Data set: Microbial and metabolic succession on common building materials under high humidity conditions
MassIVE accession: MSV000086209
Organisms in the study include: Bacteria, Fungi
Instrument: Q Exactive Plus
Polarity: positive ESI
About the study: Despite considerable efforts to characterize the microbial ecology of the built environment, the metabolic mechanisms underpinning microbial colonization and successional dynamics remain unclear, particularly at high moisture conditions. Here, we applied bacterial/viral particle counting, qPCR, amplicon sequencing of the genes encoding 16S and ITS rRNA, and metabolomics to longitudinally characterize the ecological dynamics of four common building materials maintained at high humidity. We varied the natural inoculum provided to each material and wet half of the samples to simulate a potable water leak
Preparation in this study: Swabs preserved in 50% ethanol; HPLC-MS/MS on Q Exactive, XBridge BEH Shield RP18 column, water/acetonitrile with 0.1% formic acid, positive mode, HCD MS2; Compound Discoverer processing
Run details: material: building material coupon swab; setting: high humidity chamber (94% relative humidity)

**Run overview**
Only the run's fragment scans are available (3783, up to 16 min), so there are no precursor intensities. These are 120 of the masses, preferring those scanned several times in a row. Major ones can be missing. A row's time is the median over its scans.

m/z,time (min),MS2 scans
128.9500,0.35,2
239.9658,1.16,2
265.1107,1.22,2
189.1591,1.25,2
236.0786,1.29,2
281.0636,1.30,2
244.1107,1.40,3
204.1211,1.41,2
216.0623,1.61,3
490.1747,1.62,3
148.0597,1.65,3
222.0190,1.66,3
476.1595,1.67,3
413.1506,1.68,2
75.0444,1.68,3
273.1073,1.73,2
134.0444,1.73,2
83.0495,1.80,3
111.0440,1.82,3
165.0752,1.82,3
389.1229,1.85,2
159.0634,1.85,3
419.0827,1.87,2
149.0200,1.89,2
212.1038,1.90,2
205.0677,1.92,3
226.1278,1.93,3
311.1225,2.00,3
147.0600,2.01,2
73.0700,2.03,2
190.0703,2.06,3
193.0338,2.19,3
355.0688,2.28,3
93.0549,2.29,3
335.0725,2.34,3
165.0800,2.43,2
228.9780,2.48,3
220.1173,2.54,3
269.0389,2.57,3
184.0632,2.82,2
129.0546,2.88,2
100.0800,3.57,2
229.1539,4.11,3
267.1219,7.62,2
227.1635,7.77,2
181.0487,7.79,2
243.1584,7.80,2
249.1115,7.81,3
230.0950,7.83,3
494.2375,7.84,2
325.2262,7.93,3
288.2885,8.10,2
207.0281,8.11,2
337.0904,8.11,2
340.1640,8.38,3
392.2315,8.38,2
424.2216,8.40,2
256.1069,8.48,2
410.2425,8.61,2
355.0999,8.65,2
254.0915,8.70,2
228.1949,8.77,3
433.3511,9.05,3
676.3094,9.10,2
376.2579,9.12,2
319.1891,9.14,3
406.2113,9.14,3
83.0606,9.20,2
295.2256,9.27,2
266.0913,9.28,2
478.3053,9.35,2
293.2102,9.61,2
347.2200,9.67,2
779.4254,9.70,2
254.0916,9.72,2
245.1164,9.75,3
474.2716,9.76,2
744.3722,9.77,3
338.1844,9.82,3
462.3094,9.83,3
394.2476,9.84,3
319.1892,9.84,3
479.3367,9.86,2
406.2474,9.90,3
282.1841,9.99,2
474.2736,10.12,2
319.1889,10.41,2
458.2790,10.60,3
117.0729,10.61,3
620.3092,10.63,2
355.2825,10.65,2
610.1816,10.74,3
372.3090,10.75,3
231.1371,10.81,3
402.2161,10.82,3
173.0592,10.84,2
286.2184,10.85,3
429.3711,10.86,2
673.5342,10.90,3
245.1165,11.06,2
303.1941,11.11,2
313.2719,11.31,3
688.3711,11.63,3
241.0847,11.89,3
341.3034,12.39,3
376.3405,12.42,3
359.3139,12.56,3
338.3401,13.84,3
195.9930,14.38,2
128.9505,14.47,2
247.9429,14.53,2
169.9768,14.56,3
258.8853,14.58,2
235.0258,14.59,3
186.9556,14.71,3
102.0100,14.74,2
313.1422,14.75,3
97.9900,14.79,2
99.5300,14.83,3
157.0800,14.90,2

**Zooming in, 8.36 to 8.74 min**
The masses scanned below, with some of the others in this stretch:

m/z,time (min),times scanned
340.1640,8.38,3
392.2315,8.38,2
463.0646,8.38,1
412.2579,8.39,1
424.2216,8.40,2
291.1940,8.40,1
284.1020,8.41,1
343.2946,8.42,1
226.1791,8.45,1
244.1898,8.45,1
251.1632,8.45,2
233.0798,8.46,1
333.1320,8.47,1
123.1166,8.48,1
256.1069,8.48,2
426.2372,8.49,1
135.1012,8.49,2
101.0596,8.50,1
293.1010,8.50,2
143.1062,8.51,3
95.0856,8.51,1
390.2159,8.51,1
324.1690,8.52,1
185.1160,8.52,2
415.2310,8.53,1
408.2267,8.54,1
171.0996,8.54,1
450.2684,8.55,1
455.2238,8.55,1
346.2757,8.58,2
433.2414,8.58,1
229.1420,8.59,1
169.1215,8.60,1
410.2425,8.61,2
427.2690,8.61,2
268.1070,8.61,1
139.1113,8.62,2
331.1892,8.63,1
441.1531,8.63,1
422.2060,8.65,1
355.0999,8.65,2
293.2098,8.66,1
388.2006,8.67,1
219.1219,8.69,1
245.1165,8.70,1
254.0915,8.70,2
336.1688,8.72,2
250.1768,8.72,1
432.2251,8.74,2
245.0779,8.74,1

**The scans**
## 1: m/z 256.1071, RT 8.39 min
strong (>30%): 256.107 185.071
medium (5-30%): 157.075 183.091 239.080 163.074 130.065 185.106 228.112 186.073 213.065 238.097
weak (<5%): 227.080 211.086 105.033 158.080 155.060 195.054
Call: Tentatively 3-(1H-indol-3-ylmethylidene)-6-methylpiperazine-2,5-dione, CC1NC(=O)C(=Cc2c[nH]c3ccccc23)NC1=O (C14H13N3O2, [M+H]+).
Assigned peaks:
- 105.033 = C7H5O+ (C7H9N3O lost)
- 130.065 = C9H8N+ (C5H6N2O2 lost)
- 155.060 = C10H7N2+ (C4H7NO2 lost)
- 157.075 = C10H9N2+ (C4H5NO2 lost)
- 163.074 = C10H11O2+ (C4H3N3 lost)
- 183.091 = C12H11N2+ (C2H3NO2 lost)
- 185.071 = C11H9N2O+ (C3H5NO lost)
- 185.106 = C12H13N2+ (C2HNO2 lost)
- 195.054 = C12H7N2O+ (C2H7NO lost)
- 211.086 = C13H11N2O+ (CH3NO lost)
- 213.065 = C12H9N2O2+ (C2H5N lost)
- 228.112 = C13H14N3O+ (CO lost)
- 238.097 = C14H12N3O+ (H2O lost)
- 256.107 = C14H14N3O2+ precursor
Candidates for C14H13N3O2 [M+H]+, with the chance of each:
- 0.62 3-(1H-indol-3-ylmethylidene)-6-methylpiperazine-2,5-dione, CC1NC(=O)C(=Cc2c[nH]c3ccccc23)NC1=O
- 0.04 CC12Cc3c([nH]c4ccccc34)CN1C(=O)NC2=O
- 0.34 none of these

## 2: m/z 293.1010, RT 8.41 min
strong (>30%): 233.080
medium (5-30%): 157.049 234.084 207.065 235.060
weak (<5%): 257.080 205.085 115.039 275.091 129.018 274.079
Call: Ion C15H17O6+, likely [M+H]+ of C15H16O6; structure open.
Assigned peaks:
- 157.049 = C7H9O4+ (C8H8O2 lost)
- 207.065 = C11H11O4+ (C4H6O2 lost)
- 233.080 = C13H13O4+ (C2H4O2 lost)
- 235.060 = C12H11O5+ (C3H6O lost)
- 257.080 = C15H13O4+ (2 H2O lost)

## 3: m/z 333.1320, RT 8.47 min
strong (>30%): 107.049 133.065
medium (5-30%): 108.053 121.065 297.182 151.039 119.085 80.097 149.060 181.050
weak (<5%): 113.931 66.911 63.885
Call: Ion formula probably C18H21O6+.
Assigned peaks:
- 107.049 = C7H7O+
- 119.085 = C9H11+
- 121.065 = C8H9O+
- 133.065 = C9H9O+
- 149.060 = C9H9O2+ (C9H12O4 lost)
- 151.039 = C8H7O3+ (C10H14O3 lost)
- 181.050 = C9H9O4+ (C9H12O2 lost)

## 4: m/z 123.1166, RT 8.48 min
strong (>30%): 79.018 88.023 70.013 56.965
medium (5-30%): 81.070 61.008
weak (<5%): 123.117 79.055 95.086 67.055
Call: Ion formula probably C9H15+. Some main peaks are unassigned, so the spectrum may be mixed.

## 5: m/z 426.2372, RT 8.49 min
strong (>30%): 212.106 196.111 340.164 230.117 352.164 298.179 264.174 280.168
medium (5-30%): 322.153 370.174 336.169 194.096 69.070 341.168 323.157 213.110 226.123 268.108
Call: Mass differences fit C4H8 to 370.174. Tentative formulas, best first: C24H32N3O4+, score 0.53. Top candidate: [M+H]+ of C24H31N3O4. If C24H32N3O4+: assigned product ions: 370.174 C20H24N3O4+, 352.164 C20H22N3O3+, 340.164 C19H22N3O3+, 336.169 C20H22N3O2+, 298.179 C19H24NO2+, 280.168 C19H22NO+, 268.108 C15H14N3O2+, 264.174 C19H22N+, 230.117 C14H16NO2+, 226.123 C15H16NO+, 212.106 C14H14NO+, 196.111 C14H14N+, 194.096 C14H12N+, 69.070 C5H9+.

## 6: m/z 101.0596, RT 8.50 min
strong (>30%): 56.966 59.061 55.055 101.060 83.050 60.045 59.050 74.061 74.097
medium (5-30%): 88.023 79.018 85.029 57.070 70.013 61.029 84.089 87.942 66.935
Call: Composition C5H9O2+; not identified further.

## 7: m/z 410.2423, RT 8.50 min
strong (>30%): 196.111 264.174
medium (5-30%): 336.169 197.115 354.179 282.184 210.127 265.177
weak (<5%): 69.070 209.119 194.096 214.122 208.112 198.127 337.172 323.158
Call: Ion C24H32N3O3+, likely [M+H]+ of C24H31N3O3; structure open. Class: Carboxylic acids and derivatives.
Assigned peaks:
- 196.111 = C14H14N+
- 210.127 = C15H16N+
- 264.174 = C19H22N+ (C5H10N2O3 lost)
- 282.184 = C19H24NO+ (C5H8N2O2 lost)
- 336.169 = C20H22N3O2+ (C4H10O lost)
- 354.179 = C20H24N3O3+ (C4H8 lost)

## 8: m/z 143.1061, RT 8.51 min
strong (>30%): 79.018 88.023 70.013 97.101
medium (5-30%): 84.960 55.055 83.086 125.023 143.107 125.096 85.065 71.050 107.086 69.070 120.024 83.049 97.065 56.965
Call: Ion C8H15O2+, likely [M+H]+ of C8H14O2; structure open. Some main peaks are unassigned, so the spectrum may be mixed.

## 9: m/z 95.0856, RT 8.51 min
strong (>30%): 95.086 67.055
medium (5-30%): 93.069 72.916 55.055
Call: Composition C7H11+; not identified further. May be an in-source fragment.
Assigned peaks:
- 55.055 = C4H7+ (C3H4 lost)
- 67.055 = C5H7+ (C2H4 lost)
- 95.086 = C7H11+ precursor

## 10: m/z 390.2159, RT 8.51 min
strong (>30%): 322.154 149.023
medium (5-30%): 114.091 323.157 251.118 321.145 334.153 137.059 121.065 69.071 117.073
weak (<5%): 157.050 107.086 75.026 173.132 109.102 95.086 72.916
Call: Ion C24H28N3O2+, likely [M+H]+ of C24H27N3O2; structure open. A better scan would help confirm this.
Assigned peaks:
- 69.071 = C5H9+
- 107.086 = C8H11+
- 114.091 = C6H12NO+
- 121.065 = C8H9O+
- 137.059 = C8H9O2+
- 251.118 = C16H15N2O+ (C8H13NO lost)
- 322.154 = C19H20N3O2+ (C5H8 lost)
- 334.153 = C20H20N3O2+ (C4H8 lost)

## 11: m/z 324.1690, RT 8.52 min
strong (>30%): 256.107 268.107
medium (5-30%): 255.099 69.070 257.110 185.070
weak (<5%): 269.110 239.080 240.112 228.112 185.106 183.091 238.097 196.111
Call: C19H21N3O2, seen as [M+H]+. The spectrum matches neoechinulin A, C=CC(C)(C)c1[nH]c2ccccc2c1C=C1NC(=O)C(C)NC1=O (MSI level 2). The isomer C=CC(C)(C)c1[nH]c2ccccc2c1Cc1[nH]c(=O)c(C)nc1O fits about as well. Compound class: Organic acids and derivatives > Carboxylic acids and derivatives.
Assigned peaks:
- 69.070 = C5H9+
- 183.091 = C12H11N2+ (C7H11NO2 lost)
- 185.070 = C11H9N2O+ (C8H13NO lost)
- 185.106 = C12H13N2+ (C7H9NO2 lost)
- 196.111 = C14H14N+ (C5H8N2O2 lost)
- 228.112 = C13H14N3O+ (C6H8O lost)
- 238.097 = C14H12N3O+ (C5H10O lost)
- 239.080 = C14H11N2O2+ (C5H11N lost)
- 240.112 = C14H14N3O+ (C5H8O lost)
- 255.099 = C14H13N3O2+•
- 256.107 = C14H14N3O2+ (C5H8 lost)
- 268.107 = C15H14N3O2+ (C4H8 lost)

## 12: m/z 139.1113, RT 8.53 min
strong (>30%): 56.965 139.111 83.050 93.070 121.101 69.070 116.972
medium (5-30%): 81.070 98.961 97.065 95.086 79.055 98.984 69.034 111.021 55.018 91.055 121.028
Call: Composition C9H15O+; not identified further.
Assigned peaks:
- 55.018 = C3H3O+ (C6H12 lost)
- 69.034 = C4H5O+ (C5H10 lost)
- 69.070 = C5H9+ (C4H6O lost)
- 79.055 = C6H7+ (C3H8O lost)
- 81.070 = C6H9+ (C3H6O lost)
- 83.050 = C5H7O+ (C4H8 lost)
- 91.055 = C7H7+
- 93.070 = C7H9+ (C2H6O lost)
- 95.086 = C7H11+ (C2H4O lost)
- 97.065 = C6H9O+ (C3H6 lost)
- 121.101 = C9H13+ (H2O lost)
- 139.111 = C9H15O+ precursor

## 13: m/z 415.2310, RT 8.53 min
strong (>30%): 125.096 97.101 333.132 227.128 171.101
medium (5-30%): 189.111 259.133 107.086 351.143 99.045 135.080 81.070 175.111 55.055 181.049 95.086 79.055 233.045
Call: Composition C21H35O8+; not identified further. A better scan would help confirm this.
Assigned peaks:
- 55.055 = C4H7+
- 79.055 = C6H7+
- 81.070 = C6H9+
- 95.086 = C7H11+
- 97.101 = C7H13+
- 99.045 = C5H7O2+
- 107.086 = C8H11+
- 125.096 = C8H13O+
- 135.080 = C9H11O+
- 171.101 = C9H15O3+
- 181.049 = C9H9O4+
- 189.111 = C9H17O4+
- 227.128 = C12H19O4+ (C9H16O4 lost)

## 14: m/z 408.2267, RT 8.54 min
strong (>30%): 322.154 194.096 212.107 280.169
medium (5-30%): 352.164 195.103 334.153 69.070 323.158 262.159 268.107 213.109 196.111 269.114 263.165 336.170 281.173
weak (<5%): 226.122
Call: Ion C24H30N3O3+, likely [M+H]+ of C24H29N3O3; structure open.
Assigned peaks:
- 69.070 = C5H9+
- 194.096 = C14H12N+
- 195.103 = C14H13N+•
- 196.111 = C14H14N+
- 212.107 = C14H14NO+ (C10H16N2O2 lost)
- 262.159 = C19H20N+ (C5H10N2O3 lost)
- 263.165 = C16H23O3+ (C8H7N3 lost)
- 268.107 = C15H14N3O2+ (C9H16O lost)
- 280.169 = C19H22NO+ (C5H8N2O2 lost)
- 322.154 = C19H20N3O2+ (C5H10O lost)
- 334.153 = C20H20N3O2+ (C4H10O lost)
- 336.170 = C20H22N3O2+ (C4H8O lost)
- 352.164 = C20H22N3O3+ (C4H8 lost)

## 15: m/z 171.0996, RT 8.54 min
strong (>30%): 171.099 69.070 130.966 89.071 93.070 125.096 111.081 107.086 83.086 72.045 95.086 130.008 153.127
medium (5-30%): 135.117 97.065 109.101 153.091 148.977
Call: Mass differences fit H2O to 153.091. By mass alone: 109.101 C8H13+, 97.065 C6H9O+, 93.070 C7H9+.

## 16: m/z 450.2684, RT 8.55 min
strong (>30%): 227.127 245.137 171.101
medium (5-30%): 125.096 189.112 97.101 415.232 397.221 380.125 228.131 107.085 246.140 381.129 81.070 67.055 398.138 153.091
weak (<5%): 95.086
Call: Ion formula probably C21H40NO9+.
Assigned peaks:
- 67.055 = C5H7+
- 81.070 = C6H9+
- 95.086 = C7H11+
- 97.101 = C7H13+
- 107.085 = C8H11+
- 125.096 = C8H13O+
- 153.091 = C9H13O2+
- 171.101 = C9H15O3+
- 189.112 = C9H17O4+
- 227.127 = C12H19O4+
- 245.137 = C12H21O5+
- 397.221 = C21H33O7+ (2 H2O + NH3 lost)
- 415.232 = C21H35O8+ (H2O + NH3 lost)

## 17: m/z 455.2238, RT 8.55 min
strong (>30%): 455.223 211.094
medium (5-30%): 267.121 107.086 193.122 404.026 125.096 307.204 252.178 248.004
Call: Ion formula probably C21H36NaO9+.
Assigned peaks:
- 107.086 = C8H11+
- 125.096 = C8H13O+
- 193.122 = C12H17O2+
- 211.094 = C9H16NaO4+
- 267.121 = C12H20NaO5+ (C9H16O4 lost)
- 455.223 = C21H36NaO9+ precursor
Candidates for C21H36O9 [M+Na]+, with the chance of each:
- 0.13 CCC1COC(C)(CCC(=O)OCCCCOC(=O)CCC2(C)OCC(CO)O2)O1
- 0.87 none of these

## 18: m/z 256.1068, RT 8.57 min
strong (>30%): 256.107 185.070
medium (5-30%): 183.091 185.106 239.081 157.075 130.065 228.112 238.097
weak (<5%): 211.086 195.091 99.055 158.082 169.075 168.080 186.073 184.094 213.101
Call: Composition C14H14N3O2+; not identified further.
Assigned peaks:
- 99.055 = C4H7N2O+ (C10H7NO lost)
- 130.065 = C9H8N+ (C5H6N2O2 lost)
- 157.075 = C10H9N2+ (C4H5NO2 lost)
- 168.080 = C12H10N+ (C2H4N2O2 lost)
- 169.075 = C11H9N2+ (C3H5NO2 lost)
- 183.091 = C12H11N2+ (C2H3NO2 lost)
- 185.070 = C11H9N2O+ (C3H5NO lost)
- 185.106 = C12H13N2+ (C2HNO2 lost)
- 195.091 = C13H11N2+ (CH3NO2 lost)
- 211.086 = C13H11N2O+ (CH3NO lost)
- 228.112 = C13H14N3O+ (CO lost)
- 238.097 = C14H12N3O+ (H2O lost)
- 239.081 = C14H11N2O2+ (NH3 lost)
- 256.107 = C14H14N3O2+ precursor

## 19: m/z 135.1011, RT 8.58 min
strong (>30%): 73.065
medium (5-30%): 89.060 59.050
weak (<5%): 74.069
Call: [M+H]+ of C6H14O3, probably 2-(2-Ethoxyethoxy)ethanol, CCOCCOCCO. Class: Organooxygen compounds.
Assigned peaks:
- 59.050 = C3H7O+ (C3H8O2 lost)
- 73.065 = C4H9O+ (piece *CCOCC)
- 89.060 = C4H9O2+ (C2H6O lost)
Candidates for C6H14O3 [M+H]+, with the chance of each:
- 0.80 2-(2-Ethoxyethoxy)ethanol, CCOCCOCCO
- 0.20 none of these

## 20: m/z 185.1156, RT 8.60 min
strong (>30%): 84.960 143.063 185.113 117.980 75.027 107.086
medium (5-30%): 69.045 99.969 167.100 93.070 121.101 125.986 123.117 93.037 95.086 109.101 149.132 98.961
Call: Mass differences fit CH2O2 + H2O to 121.101. By mass alone: 123.117 C9H15+, 121.101 C9H13+, 109.101 C8H13+, 107.086 C8H11+, 95.086 C7H11+, 93.070 C7H9+.

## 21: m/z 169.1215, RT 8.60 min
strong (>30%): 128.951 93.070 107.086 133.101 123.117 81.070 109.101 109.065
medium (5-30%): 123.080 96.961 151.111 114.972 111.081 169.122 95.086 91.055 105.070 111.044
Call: Ion C10H17O2+, likely [M+H]+ of C10H16O2; structure open.
Assigned peaks:
- 81.070 = C6H9+ (C4H8O2 lost)
- 91.055 = C7H7+
- 93.070 = C7H9+ (C3H8O2 lost)
- 95.086 = C7H11+ (C3H6O2 lost)
- 105.070 = C8H9+
- 107.086 = C8H11+ (C2H6O2 lost)
- 109.065 = C7H9O+ (C3H8O lost)
- 109.101 = C8H13+ (C2H4O2 lost)
- 111.044 = C6H7O2+ (C4H10 lost)
- 111.081 = C7H11O+ (C3H6O lost)
- 123.080 = C8H11O+ (C2H6O lost)
- 123.117 = C9H15+ (CH2O2 lost)
- 133.101 = C10H13+ (2 H2O lost)
- 151.111 = C10H15O+ (H2O lost)
- 169.122 = C10H17O2+ precursor

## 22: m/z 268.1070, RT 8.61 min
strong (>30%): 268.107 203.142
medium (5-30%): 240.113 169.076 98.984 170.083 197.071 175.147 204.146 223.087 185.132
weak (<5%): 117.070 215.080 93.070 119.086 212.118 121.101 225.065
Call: Ion formula probably C15H14N3O2+.
Assigned peaks:
- 93.070 = C7H9+ (C8H5N3O2 lost)
- 117.070 = C9H9+ (C6H5N3O2 lost)
- 119.086 = C9H11+ (C6H3N3O2 lost)
- 169.076 = C11H9N2+ (C4H5NO2 lost)
- 170.083 = C11H10N2+•
- 197.071 = C12H9N2O+ (C3H5NO lost)
- 212.118 = C13H14N3+ (C2O2 lost)
- 215.080 = C12H11N2O2+ (C3H3N lost)
- 223.087 = C14H11N2O+ (CH3NO lost)
- 225.065 = C13H9N2O2+ (C2H5N lost)
- 240.113 = C14H14N3O+ (CO lost)
- 268.107 = C15H14N3O2+ precursor

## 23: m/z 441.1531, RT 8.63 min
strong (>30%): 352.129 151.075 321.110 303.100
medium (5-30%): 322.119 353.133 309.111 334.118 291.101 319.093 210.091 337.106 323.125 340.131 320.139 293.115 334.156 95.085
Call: Mass differences fit C5H8O4 to 309.111. By mass alone: 95.085 C7H11+.

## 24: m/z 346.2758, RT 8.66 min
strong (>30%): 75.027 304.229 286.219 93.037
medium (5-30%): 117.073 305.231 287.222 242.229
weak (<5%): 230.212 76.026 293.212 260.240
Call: Mass differences fit C3H6 to 304.229. Tentative formulas, best first: C19H40NO2S+, score 0.21.

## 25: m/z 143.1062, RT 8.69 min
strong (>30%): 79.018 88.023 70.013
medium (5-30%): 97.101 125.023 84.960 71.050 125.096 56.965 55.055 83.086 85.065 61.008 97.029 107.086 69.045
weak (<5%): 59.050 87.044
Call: Ion C8H15O2+, likely [M+H]+ of C8H14O2; structure open. Some main peaks are unassigned, so the spectrum may be mixed.

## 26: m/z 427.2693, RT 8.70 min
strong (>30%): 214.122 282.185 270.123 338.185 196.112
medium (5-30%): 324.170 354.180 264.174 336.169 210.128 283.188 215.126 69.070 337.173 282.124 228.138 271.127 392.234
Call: Comes out with scan 7, and the two masses fit one molecule, C24H31N3O3, as [M+H]+ there and [M+NH4]+ here. So this ion is probably C24H35N4O3+.
Assigned peaks:
- 69.070 = C5H9+
- 196.112 = C14H14N+
- 210.128 = C15H16N+
- 214.122 = C14H16NO+
- 228.138 = C15H18NO+ (C9H17N3O2 lost)
- 264.174 = C19H22N+ (C5H13N3O3 lost)
- 270.123 = C15H16N3O2+ (C9H19NO lost)
- 282.124 = C16H16N3O2+ (C8H19NO lost)
- 282.185 = C19H24NO+ (C5H11N3O2 lost)
- 324.170 = C19H22N3O2+ (C5H13NO lost)
- 338.185 = C20H24N3O2+ (C4H11NO lost)
- 354.180 = C20H24N3O3+ (C4H11N lost)
- 392.234 = C24H30N3O2+ (H2O + NH3 lost)

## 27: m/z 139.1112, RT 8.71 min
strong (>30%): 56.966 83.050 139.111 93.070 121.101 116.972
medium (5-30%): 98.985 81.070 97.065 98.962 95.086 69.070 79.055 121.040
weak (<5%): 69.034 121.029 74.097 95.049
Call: Composition C9H15O+; not identified further.
Assigned peaks:
- 69.034 = C4H5O+ (C5H10 lost)
- 69.070 = C5H9+ (C4H6O lost)
- 79.055 = C6H7+ (C3H8O lost)
- 81.070 = C6H9+ (C3H6O lost)
- 83.050 = C5H7O+ (C4H8 lost)
- 93.070 = C7H9+ (C2H6O lost)
- 95.049 = C6H7O+ (C3H8 lost)
- 95.086 = C7H11+ (C2H4O lost)
- 97.065 = C6H9O+ (C3H6 lost)
- 121.101 = C9H13+ (H2O lost)
- 139.111 = C9H15O+ precursor

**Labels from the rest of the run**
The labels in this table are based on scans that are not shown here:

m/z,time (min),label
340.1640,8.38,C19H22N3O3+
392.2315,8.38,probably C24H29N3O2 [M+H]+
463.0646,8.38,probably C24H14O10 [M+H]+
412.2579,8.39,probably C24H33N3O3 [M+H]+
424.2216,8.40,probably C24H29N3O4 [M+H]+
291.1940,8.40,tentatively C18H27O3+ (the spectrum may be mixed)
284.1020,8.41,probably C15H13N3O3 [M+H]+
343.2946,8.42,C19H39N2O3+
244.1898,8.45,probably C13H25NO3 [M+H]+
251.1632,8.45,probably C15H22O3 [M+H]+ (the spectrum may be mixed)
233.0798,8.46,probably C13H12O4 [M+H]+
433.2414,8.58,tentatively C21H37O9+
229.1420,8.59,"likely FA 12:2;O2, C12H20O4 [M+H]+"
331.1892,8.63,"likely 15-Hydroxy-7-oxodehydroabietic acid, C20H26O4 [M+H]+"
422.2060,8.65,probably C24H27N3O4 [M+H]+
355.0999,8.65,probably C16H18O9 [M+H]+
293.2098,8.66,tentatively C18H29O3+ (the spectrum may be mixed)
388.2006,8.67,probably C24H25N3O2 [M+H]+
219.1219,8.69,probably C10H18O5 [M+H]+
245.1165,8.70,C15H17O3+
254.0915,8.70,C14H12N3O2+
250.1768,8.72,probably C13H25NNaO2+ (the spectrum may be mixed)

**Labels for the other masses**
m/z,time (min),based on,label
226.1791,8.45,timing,probably [M+H-H2O]+ of the molecule that gives 244.1898 (C13H25NO3)
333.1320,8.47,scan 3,tentatively C18H21O6+
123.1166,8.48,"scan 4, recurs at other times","tentatively C9H15+ (the spectrum may be mixed) (perhaps background, or a peak's tail)"
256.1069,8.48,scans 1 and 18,"tentatively 3-(1H-indol-3-ylmethylidene)-6-methylpiperazine-2,5-dione, C14H13N3O2 [M+H]+"
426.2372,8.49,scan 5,no label
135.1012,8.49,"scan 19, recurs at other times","likely 2-(2-Ethoxyethoxy)ethanol, C6H14O3 [M+H]+, usually a lab contaminant (perhaps background, or a peak's tail)"
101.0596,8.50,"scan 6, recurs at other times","probably C5H9O2+ (perhaps background, or a peak's tail)"
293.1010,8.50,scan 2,probably C15H16O6 [M+H]+
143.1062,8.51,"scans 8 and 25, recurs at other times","probably C8H14O2 [M+H]+ (the spectrum may be mixed) (perhaps background, or a peak's tail)"
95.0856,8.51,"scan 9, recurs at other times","C7H11+ (perhaps background, or a peak's tail)"
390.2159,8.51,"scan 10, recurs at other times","probably C24H27N3O2 [M+H]+ (perhaps background, or a peak's tail)"
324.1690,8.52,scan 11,"putatively neoechinulin A or an isomer, C19H21N3O2 [M+H]+"
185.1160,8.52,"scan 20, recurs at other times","no label (perhaps background, or a peak's tail)"
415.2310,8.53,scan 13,probably C21H35O8+
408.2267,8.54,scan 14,probably C24H29N3O3 [M+H]+
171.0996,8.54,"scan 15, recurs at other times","no label (perhaps background, or a peak's tail)"
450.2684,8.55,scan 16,tentatively C21H40NO9+
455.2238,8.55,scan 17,tentatively C21H36NaO9+
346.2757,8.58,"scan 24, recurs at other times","no label (perhaps background, or a peak's tail)"
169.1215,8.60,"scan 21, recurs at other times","probably C10H16O2 [M+H]+ (perhaps background, or a peak's tail)"
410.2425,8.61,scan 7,probably C24H31N3O3 [M+H]+
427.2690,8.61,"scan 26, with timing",probably [M+NH4]+ of the molecule that gives 410.2425 (C24H31N3O3)
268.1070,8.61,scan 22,tentatively C15H14N3O2+
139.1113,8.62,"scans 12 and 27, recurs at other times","C9H15O+ (perhaps background, or a peak's tail)"
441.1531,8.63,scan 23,no label
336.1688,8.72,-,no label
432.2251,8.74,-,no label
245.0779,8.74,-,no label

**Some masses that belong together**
- At 8.45 min, 2 masses probably come from one molecule, C13H25NO3: 244.1898 [M+H]+ and 226.1791 [M+H-H2O]+.
- At 8.61 min, 2 masses probably come from one molecule, C24H31N3O3: 410.2425 [M+H]+ and 427.2690 [M+NH4]+.